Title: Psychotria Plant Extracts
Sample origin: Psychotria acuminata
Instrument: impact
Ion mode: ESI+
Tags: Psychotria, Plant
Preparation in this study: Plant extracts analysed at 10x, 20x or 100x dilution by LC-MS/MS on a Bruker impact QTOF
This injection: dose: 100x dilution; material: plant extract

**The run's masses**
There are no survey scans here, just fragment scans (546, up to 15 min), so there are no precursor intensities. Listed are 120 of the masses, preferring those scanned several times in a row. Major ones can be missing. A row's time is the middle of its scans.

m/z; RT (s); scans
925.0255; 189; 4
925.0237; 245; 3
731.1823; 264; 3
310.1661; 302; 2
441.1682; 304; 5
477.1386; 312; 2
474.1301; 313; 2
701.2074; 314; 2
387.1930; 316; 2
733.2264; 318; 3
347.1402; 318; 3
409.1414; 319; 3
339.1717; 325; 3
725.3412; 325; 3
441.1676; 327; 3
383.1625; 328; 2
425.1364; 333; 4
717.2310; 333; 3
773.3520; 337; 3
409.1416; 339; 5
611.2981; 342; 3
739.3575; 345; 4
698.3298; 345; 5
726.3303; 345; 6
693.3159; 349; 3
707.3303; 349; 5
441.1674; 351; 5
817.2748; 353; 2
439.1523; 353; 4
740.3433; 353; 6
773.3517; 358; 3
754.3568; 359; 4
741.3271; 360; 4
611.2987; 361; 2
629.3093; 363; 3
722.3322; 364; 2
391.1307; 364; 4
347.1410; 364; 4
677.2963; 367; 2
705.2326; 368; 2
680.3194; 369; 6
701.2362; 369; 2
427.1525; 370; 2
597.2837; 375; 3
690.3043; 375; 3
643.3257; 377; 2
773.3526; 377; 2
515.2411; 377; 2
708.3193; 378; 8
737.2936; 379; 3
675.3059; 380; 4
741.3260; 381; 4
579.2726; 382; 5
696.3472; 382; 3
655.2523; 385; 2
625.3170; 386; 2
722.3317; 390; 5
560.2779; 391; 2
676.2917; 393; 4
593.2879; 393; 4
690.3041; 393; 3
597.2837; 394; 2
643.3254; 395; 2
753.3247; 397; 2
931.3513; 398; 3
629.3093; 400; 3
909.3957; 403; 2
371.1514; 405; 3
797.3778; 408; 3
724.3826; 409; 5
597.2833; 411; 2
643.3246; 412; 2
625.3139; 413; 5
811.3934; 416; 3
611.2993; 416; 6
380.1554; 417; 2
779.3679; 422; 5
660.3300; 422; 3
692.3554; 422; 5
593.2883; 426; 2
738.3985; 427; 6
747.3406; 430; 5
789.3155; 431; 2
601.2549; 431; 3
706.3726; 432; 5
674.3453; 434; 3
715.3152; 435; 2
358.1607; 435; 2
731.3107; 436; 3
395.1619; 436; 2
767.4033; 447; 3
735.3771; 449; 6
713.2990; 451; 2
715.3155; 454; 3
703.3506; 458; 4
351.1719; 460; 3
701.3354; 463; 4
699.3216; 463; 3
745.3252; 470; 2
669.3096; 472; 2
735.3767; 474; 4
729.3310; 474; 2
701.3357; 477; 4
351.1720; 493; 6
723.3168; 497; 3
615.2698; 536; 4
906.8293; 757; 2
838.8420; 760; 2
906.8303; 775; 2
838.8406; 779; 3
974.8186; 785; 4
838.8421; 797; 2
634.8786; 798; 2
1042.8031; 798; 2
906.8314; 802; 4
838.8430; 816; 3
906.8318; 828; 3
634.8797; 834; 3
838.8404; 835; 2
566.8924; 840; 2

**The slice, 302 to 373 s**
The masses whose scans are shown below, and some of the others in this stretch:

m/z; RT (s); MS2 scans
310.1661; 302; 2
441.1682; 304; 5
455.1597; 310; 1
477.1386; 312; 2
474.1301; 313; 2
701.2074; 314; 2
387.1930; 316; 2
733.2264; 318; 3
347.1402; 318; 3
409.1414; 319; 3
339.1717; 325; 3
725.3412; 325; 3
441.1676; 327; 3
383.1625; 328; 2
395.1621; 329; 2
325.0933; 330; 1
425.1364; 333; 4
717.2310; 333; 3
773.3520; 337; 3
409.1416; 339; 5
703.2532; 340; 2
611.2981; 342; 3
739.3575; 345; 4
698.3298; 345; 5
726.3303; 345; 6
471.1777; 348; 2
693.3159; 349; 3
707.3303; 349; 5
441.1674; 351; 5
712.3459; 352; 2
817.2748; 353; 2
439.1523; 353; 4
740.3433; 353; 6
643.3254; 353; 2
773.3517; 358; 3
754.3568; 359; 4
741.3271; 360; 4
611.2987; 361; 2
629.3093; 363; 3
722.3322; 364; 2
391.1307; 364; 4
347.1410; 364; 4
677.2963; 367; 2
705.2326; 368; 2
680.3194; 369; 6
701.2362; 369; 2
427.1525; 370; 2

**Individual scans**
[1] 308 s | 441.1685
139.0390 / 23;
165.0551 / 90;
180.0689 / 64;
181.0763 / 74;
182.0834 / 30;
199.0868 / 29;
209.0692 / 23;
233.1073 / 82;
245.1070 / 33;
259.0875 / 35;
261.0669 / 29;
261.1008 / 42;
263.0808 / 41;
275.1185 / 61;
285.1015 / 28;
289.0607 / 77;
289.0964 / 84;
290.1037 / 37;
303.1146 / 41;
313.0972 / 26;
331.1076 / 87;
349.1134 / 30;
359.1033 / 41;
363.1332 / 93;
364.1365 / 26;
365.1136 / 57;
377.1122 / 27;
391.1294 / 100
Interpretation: Probably not a sample metabolite as such: calcium adduct ion, CaC17H29N4O7+.

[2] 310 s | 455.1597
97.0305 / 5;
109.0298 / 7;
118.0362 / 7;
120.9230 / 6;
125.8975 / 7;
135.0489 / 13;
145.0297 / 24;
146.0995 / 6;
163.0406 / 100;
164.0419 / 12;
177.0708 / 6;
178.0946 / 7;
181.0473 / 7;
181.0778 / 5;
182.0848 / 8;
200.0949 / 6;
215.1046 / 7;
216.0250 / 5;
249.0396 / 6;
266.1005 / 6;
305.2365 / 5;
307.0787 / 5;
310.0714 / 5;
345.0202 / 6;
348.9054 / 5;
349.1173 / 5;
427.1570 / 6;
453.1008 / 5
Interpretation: Tentative composition C21H27O11+. This scan alone may not settle the call.

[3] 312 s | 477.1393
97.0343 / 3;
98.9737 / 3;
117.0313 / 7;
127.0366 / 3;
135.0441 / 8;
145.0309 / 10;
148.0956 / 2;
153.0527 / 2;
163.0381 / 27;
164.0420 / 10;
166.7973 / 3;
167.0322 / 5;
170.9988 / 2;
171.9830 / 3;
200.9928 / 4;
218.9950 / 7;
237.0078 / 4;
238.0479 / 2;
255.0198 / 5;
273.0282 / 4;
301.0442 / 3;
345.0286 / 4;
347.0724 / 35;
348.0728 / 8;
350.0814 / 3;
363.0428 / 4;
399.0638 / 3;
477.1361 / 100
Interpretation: Tentative composition C21H26NaO11+. Another ion of the same compound would help confirm this.
Peak assignments:
  117.0313 = C6H6NaO+
  127.0366 = C4H8NaO3+
  135.0441 = C8H7O2+
  153.0527 = C6H10NaO3+
  163.0381 = C9H7O3+
  167.0322 = C6H8NaO4+
  347.0724 = C15H16NaO8+
  477.1361 = precursor

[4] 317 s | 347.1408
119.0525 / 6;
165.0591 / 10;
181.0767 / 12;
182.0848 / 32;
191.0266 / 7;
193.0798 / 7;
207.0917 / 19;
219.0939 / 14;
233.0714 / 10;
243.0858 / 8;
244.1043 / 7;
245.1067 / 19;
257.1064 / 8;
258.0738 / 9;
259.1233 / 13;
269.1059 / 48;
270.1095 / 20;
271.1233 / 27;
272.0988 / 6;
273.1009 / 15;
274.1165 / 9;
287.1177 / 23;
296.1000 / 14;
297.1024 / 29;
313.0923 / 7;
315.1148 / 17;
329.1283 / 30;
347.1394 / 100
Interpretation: Tentative composition C21H19N2O3+.

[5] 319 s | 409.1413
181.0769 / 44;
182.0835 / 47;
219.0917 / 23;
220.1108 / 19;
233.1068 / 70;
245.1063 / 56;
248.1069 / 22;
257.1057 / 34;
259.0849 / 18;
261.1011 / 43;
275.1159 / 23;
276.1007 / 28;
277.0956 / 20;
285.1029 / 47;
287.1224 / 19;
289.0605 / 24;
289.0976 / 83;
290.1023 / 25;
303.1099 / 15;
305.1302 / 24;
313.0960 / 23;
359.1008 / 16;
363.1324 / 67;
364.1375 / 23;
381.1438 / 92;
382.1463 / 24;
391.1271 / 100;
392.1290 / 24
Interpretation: Reads as metal adduct ion.

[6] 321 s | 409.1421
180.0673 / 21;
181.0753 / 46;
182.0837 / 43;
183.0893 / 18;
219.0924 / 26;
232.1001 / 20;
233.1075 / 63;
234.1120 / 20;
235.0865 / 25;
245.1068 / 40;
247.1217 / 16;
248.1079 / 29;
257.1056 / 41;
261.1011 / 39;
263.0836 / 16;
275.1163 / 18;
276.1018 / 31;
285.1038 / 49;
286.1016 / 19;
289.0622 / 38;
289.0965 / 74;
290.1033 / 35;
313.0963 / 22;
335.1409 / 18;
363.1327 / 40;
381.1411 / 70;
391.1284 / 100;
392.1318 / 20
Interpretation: Reads as metal adduct ion.

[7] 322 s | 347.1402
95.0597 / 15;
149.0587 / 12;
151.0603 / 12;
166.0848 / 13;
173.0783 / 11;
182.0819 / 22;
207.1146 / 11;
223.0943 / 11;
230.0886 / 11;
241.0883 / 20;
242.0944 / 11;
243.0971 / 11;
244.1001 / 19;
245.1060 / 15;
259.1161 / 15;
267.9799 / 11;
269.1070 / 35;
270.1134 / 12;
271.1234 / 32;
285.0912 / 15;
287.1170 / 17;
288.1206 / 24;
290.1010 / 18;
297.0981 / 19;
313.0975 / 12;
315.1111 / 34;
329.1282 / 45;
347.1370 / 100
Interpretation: Tentative composition C21H19N2O3+. This scan alone may not settle the call.

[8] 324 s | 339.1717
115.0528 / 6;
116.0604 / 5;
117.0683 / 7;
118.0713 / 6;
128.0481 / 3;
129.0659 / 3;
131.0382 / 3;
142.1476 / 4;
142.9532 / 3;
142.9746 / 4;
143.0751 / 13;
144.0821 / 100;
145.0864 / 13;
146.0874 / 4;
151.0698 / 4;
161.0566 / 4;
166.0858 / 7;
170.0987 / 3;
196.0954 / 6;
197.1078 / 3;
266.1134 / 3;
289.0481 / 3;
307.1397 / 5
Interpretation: C20H23N2O3+; most likely C20H22N2O3 as [M+H]+. No structure assigned.

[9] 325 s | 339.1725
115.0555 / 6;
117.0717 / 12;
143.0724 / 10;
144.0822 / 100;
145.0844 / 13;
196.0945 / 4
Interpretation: C20H23N2O3+; most likely C20H22N2O3 as [M+H]+. No structure assigned.

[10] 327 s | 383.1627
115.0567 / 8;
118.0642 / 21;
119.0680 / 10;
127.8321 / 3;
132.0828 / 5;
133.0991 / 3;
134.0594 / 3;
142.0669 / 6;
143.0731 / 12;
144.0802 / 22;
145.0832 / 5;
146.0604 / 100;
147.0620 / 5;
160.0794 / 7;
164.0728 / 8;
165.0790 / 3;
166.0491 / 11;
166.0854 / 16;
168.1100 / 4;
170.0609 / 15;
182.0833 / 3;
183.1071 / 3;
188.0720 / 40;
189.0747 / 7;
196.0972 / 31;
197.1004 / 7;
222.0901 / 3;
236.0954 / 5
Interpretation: C21H23N2O5+; most likely C21H22N2O5 as [M+H]+. No structure assigned.
Peak assignments:
  118.0642 = C8H8N+
  143.0731 = C10H9N+•
  144.0802 = C10H10N+
  146.0604 = C9H8NO+
  166.0491 = C8H8NO3+
  166.0854 = C9H12NO2+
  170.0609 = C11H8NO+
  196.0972 = C10H14NO3+
Chance of each structure for C21H22N2O5 [M+H]+:
  CC1OC=C(C(=O)O)C2CC3c4[nH]c5ccccc5c4CC(C(=O)O)N3CC12 (20%)
  not listed (80%)

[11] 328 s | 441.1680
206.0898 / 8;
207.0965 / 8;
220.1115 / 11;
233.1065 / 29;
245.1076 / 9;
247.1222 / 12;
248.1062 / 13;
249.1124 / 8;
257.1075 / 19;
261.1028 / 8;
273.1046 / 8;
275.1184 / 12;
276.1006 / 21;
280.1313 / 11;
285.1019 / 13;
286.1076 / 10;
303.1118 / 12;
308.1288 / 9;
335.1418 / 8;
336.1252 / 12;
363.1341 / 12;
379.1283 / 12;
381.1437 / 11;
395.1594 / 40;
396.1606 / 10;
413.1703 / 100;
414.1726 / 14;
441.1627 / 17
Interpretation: Tentative composition C23H25N2O7+.
Peak assignments:
  220.1115 = C16H14N+
  233.1065 = C16H13N2+
  245.1076 = C17H13N2+
  247.1222 = C17H15N2+
  248.1062 = C17H14NO+
  249.1124 = C14H17O4+
  257.1075 = C18H13N2+
  261.1028 = C17H13N2O+
  275.1184 = C18H15N2O+
  280.1313 = C15H20O5+•
  286.1076 = C16H16NO4+
  303.1118 = C19H15N2O2+
  308.1288 = C19H18NO3+
  363.1341 = C21H19N2O4+ (C2H6O3 lost)
  379.1283 = C21H19N2O5+ (C2H6O2 lost)
  381.1437 = C21H21N2O5+ (C2H4O2 lost)
  395.1594 = C22H23N2O5+ (CH2O2 lost)
  413.1703 = C22H25N2O6+ (CO lost)
  441.1627 = precursor

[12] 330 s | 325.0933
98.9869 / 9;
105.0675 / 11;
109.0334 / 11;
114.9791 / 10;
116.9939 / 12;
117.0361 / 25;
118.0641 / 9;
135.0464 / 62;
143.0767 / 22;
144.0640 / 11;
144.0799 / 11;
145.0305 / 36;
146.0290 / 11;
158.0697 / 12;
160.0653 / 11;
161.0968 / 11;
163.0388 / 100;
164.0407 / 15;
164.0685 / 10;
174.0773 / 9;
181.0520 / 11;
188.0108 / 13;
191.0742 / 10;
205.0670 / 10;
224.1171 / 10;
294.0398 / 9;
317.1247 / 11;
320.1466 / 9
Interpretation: Tentative composition C15H17O8+. Some main peaks are unassigned, so the spectrum may be mixed.

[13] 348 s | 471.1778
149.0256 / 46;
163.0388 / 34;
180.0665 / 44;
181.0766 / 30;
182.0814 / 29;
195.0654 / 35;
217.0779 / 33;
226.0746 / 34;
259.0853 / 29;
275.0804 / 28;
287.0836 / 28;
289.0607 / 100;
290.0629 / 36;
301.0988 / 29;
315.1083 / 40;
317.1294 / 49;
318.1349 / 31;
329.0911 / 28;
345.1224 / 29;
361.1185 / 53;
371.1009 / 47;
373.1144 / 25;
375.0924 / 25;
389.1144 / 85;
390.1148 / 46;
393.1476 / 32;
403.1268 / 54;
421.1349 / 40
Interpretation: Reads as metal adduct ion.

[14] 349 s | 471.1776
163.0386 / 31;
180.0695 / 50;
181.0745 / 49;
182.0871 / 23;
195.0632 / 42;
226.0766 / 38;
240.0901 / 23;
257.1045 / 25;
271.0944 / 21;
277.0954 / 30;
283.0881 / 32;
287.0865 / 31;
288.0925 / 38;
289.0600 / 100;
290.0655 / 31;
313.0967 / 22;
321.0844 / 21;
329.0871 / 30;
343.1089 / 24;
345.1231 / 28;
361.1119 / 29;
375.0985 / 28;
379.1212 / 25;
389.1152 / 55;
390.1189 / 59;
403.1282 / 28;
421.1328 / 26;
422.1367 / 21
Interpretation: Reads as metal adduct ion.

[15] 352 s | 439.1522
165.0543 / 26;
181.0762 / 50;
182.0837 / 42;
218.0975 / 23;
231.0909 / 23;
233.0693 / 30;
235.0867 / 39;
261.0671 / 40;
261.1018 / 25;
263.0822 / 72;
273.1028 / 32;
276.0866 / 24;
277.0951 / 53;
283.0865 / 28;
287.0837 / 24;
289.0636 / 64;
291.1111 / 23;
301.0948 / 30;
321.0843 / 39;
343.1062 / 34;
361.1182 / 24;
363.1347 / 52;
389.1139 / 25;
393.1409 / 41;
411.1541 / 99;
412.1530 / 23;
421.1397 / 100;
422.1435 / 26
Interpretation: Probably not a sample metabolite as such: calcium adduct ion, CaC17H27N4O7+.

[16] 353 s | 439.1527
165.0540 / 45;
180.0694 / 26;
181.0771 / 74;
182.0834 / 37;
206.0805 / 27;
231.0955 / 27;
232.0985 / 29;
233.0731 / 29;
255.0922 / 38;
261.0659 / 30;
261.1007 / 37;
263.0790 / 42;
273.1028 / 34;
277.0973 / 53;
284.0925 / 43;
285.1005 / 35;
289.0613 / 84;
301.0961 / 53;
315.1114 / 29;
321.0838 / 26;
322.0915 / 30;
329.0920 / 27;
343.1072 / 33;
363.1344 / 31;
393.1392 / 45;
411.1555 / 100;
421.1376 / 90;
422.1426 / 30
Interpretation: Probably not a sample metabolite as such: calcium adduct ion, CaC17H27N4O7+.

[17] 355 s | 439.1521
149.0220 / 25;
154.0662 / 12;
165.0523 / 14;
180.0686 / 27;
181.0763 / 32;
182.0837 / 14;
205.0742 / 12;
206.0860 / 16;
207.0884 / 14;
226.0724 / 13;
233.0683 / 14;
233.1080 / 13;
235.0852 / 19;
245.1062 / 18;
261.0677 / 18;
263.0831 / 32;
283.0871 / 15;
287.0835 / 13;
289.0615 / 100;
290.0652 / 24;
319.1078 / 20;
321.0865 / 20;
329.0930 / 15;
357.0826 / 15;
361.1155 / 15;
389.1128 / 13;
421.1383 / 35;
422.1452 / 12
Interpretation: Probably not a sample metabolite as such: calcium adduct ion, CaC17H27N4O7+.

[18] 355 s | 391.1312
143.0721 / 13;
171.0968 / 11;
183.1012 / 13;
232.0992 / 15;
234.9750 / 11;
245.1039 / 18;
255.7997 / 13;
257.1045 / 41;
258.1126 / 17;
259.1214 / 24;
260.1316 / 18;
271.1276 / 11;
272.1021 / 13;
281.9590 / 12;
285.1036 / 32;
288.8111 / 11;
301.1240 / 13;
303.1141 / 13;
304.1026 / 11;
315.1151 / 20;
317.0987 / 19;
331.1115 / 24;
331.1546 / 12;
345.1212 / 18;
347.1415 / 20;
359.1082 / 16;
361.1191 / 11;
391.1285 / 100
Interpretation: Ion formula C22H19N2O5+; adduct and structure open. This scan alone may not settle the call.

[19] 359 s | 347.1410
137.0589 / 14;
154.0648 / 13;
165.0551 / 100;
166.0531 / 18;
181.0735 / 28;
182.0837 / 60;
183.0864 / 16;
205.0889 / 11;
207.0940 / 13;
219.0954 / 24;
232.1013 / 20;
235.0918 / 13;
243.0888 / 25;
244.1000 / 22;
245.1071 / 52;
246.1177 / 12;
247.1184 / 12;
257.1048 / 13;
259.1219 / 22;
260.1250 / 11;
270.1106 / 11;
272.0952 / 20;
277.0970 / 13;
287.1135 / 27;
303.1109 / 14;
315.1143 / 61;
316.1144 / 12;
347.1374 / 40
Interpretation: Probably not a sample metabolite as such: calcium adduct ion, CaC18H24N2ONa+.

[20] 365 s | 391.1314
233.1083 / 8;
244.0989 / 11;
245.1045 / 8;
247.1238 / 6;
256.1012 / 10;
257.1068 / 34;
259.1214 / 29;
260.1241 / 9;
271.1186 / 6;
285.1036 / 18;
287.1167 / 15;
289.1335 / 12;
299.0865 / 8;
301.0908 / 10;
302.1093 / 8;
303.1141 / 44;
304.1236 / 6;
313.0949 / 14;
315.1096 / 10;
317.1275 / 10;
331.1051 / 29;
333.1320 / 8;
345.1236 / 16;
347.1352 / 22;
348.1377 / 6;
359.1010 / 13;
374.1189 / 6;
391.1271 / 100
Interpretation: C22H19N2O5+; most likely C22H18N2O5 as [M+H]+. No structure assigned.

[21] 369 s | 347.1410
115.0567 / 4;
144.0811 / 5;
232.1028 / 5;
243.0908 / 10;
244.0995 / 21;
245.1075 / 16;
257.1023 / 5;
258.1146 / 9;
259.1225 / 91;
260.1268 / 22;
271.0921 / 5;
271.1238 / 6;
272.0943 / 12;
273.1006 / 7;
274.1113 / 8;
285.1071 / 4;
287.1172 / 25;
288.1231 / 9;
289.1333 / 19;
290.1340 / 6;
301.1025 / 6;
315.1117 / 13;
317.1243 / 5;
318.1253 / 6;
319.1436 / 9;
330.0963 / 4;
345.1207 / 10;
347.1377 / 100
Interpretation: C21H19N2O3+; most likely C21H18N2O3 as [M+H]+. No structure assigned.
Peak assignments:
  144.0811 = C10H10N+
  243.0908 = C17H11N2+
  244.0995 = C17H12N2+•
  245.1075 = C17H13N2+
  258.1146 = C18H14N2+•
  259.1225 = C18H15N2+ (C3H4O3 lost)
  271.1238 = C19H15N2+ (C2H4O3 lost)
  272.0943 = C18H12N2O+•
  287.1172 = C19H15N2O+ (C2H4O2 lost)
  289.1333 = C19H17N2O+ (C2H2O2 lost)
  315.1117 = C20H15N2O2+ (CH4O lost)
  319.1436 = C20H19N2O2+ (CO lost)
  347.1377 = precursor

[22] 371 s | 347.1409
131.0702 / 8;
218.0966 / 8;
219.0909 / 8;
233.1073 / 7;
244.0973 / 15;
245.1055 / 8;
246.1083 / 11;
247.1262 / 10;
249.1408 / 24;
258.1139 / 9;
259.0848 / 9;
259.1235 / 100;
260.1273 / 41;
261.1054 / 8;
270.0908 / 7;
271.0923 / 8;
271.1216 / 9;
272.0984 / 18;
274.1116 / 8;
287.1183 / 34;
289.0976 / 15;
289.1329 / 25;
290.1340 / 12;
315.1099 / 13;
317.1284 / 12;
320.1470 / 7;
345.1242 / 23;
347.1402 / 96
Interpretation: C21H19N2O3+; most likely C21H18N2O3 as [M+H]+. No structure assigned.
Peak assignments:
  131.0702 = C6H11O3+
  218.0966 = C16H12N+
  219.0909 = C15H11N2+
  233.1073 = C16H13N2+
  244.0973 = C14H14NO3+
  259.1235 = C18H15N2+ (C3H4O3 lost)
  270.0908 = C19H12NO+ (C2H7NO2 lost)
  287.1183 = C19H15N2O+ (C2H4O2 lost)
  289.0976 = C18H13N2O2+ (C3H6O lost)
  289.1329 = C19H17N2O+ (C2H2O2 lost)
  317.1284 = C20H17N2O2+ (CH2O lost)
  347.1402 = precursor

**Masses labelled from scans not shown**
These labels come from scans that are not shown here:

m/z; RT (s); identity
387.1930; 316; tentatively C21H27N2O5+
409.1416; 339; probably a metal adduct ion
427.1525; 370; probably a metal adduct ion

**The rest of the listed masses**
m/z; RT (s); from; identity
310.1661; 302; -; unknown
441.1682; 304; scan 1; probably a calcium adduct ion
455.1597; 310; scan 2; tentatively C21H27O11+
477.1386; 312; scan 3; tentatively C21H26NaO11+
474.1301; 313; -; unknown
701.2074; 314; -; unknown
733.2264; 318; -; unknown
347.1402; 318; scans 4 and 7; tentatively C21H19N2O3+
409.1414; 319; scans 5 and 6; probably a metal adduct ion
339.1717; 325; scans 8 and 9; probably C20H22N2O3 [M+H]+
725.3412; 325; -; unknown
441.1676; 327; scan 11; tentatively C23H25N2O7+
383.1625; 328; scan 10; probably C21H22N2O5 [M+H]+
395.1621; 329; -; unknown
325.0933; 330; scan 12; tentatively C15H17O8+ (the spectrum may be mixed)
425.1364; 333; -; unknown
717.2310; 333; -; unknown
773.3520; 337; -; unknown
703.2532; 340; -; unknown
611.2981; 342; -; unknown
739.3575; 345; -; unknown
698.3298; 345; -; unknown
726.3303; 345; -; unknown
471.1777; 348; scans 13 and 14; probably a metal adduct ion
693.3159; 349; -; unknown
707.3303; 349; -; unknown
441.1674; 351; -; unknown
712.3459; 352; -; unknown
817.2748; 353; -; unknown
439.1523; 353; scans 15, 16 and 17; probably a calcium adduct ion
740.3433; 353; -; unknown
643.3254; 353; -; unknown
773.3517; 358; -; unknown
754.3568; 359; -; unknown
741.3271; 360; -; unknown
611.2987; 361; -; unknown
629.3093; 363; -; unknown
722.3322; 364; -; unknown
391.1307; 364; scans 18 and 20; probably C22H18N2O5 [M+H]+
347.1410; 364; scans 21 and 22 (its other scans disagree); probably C21H18N2O3 [M+H]+
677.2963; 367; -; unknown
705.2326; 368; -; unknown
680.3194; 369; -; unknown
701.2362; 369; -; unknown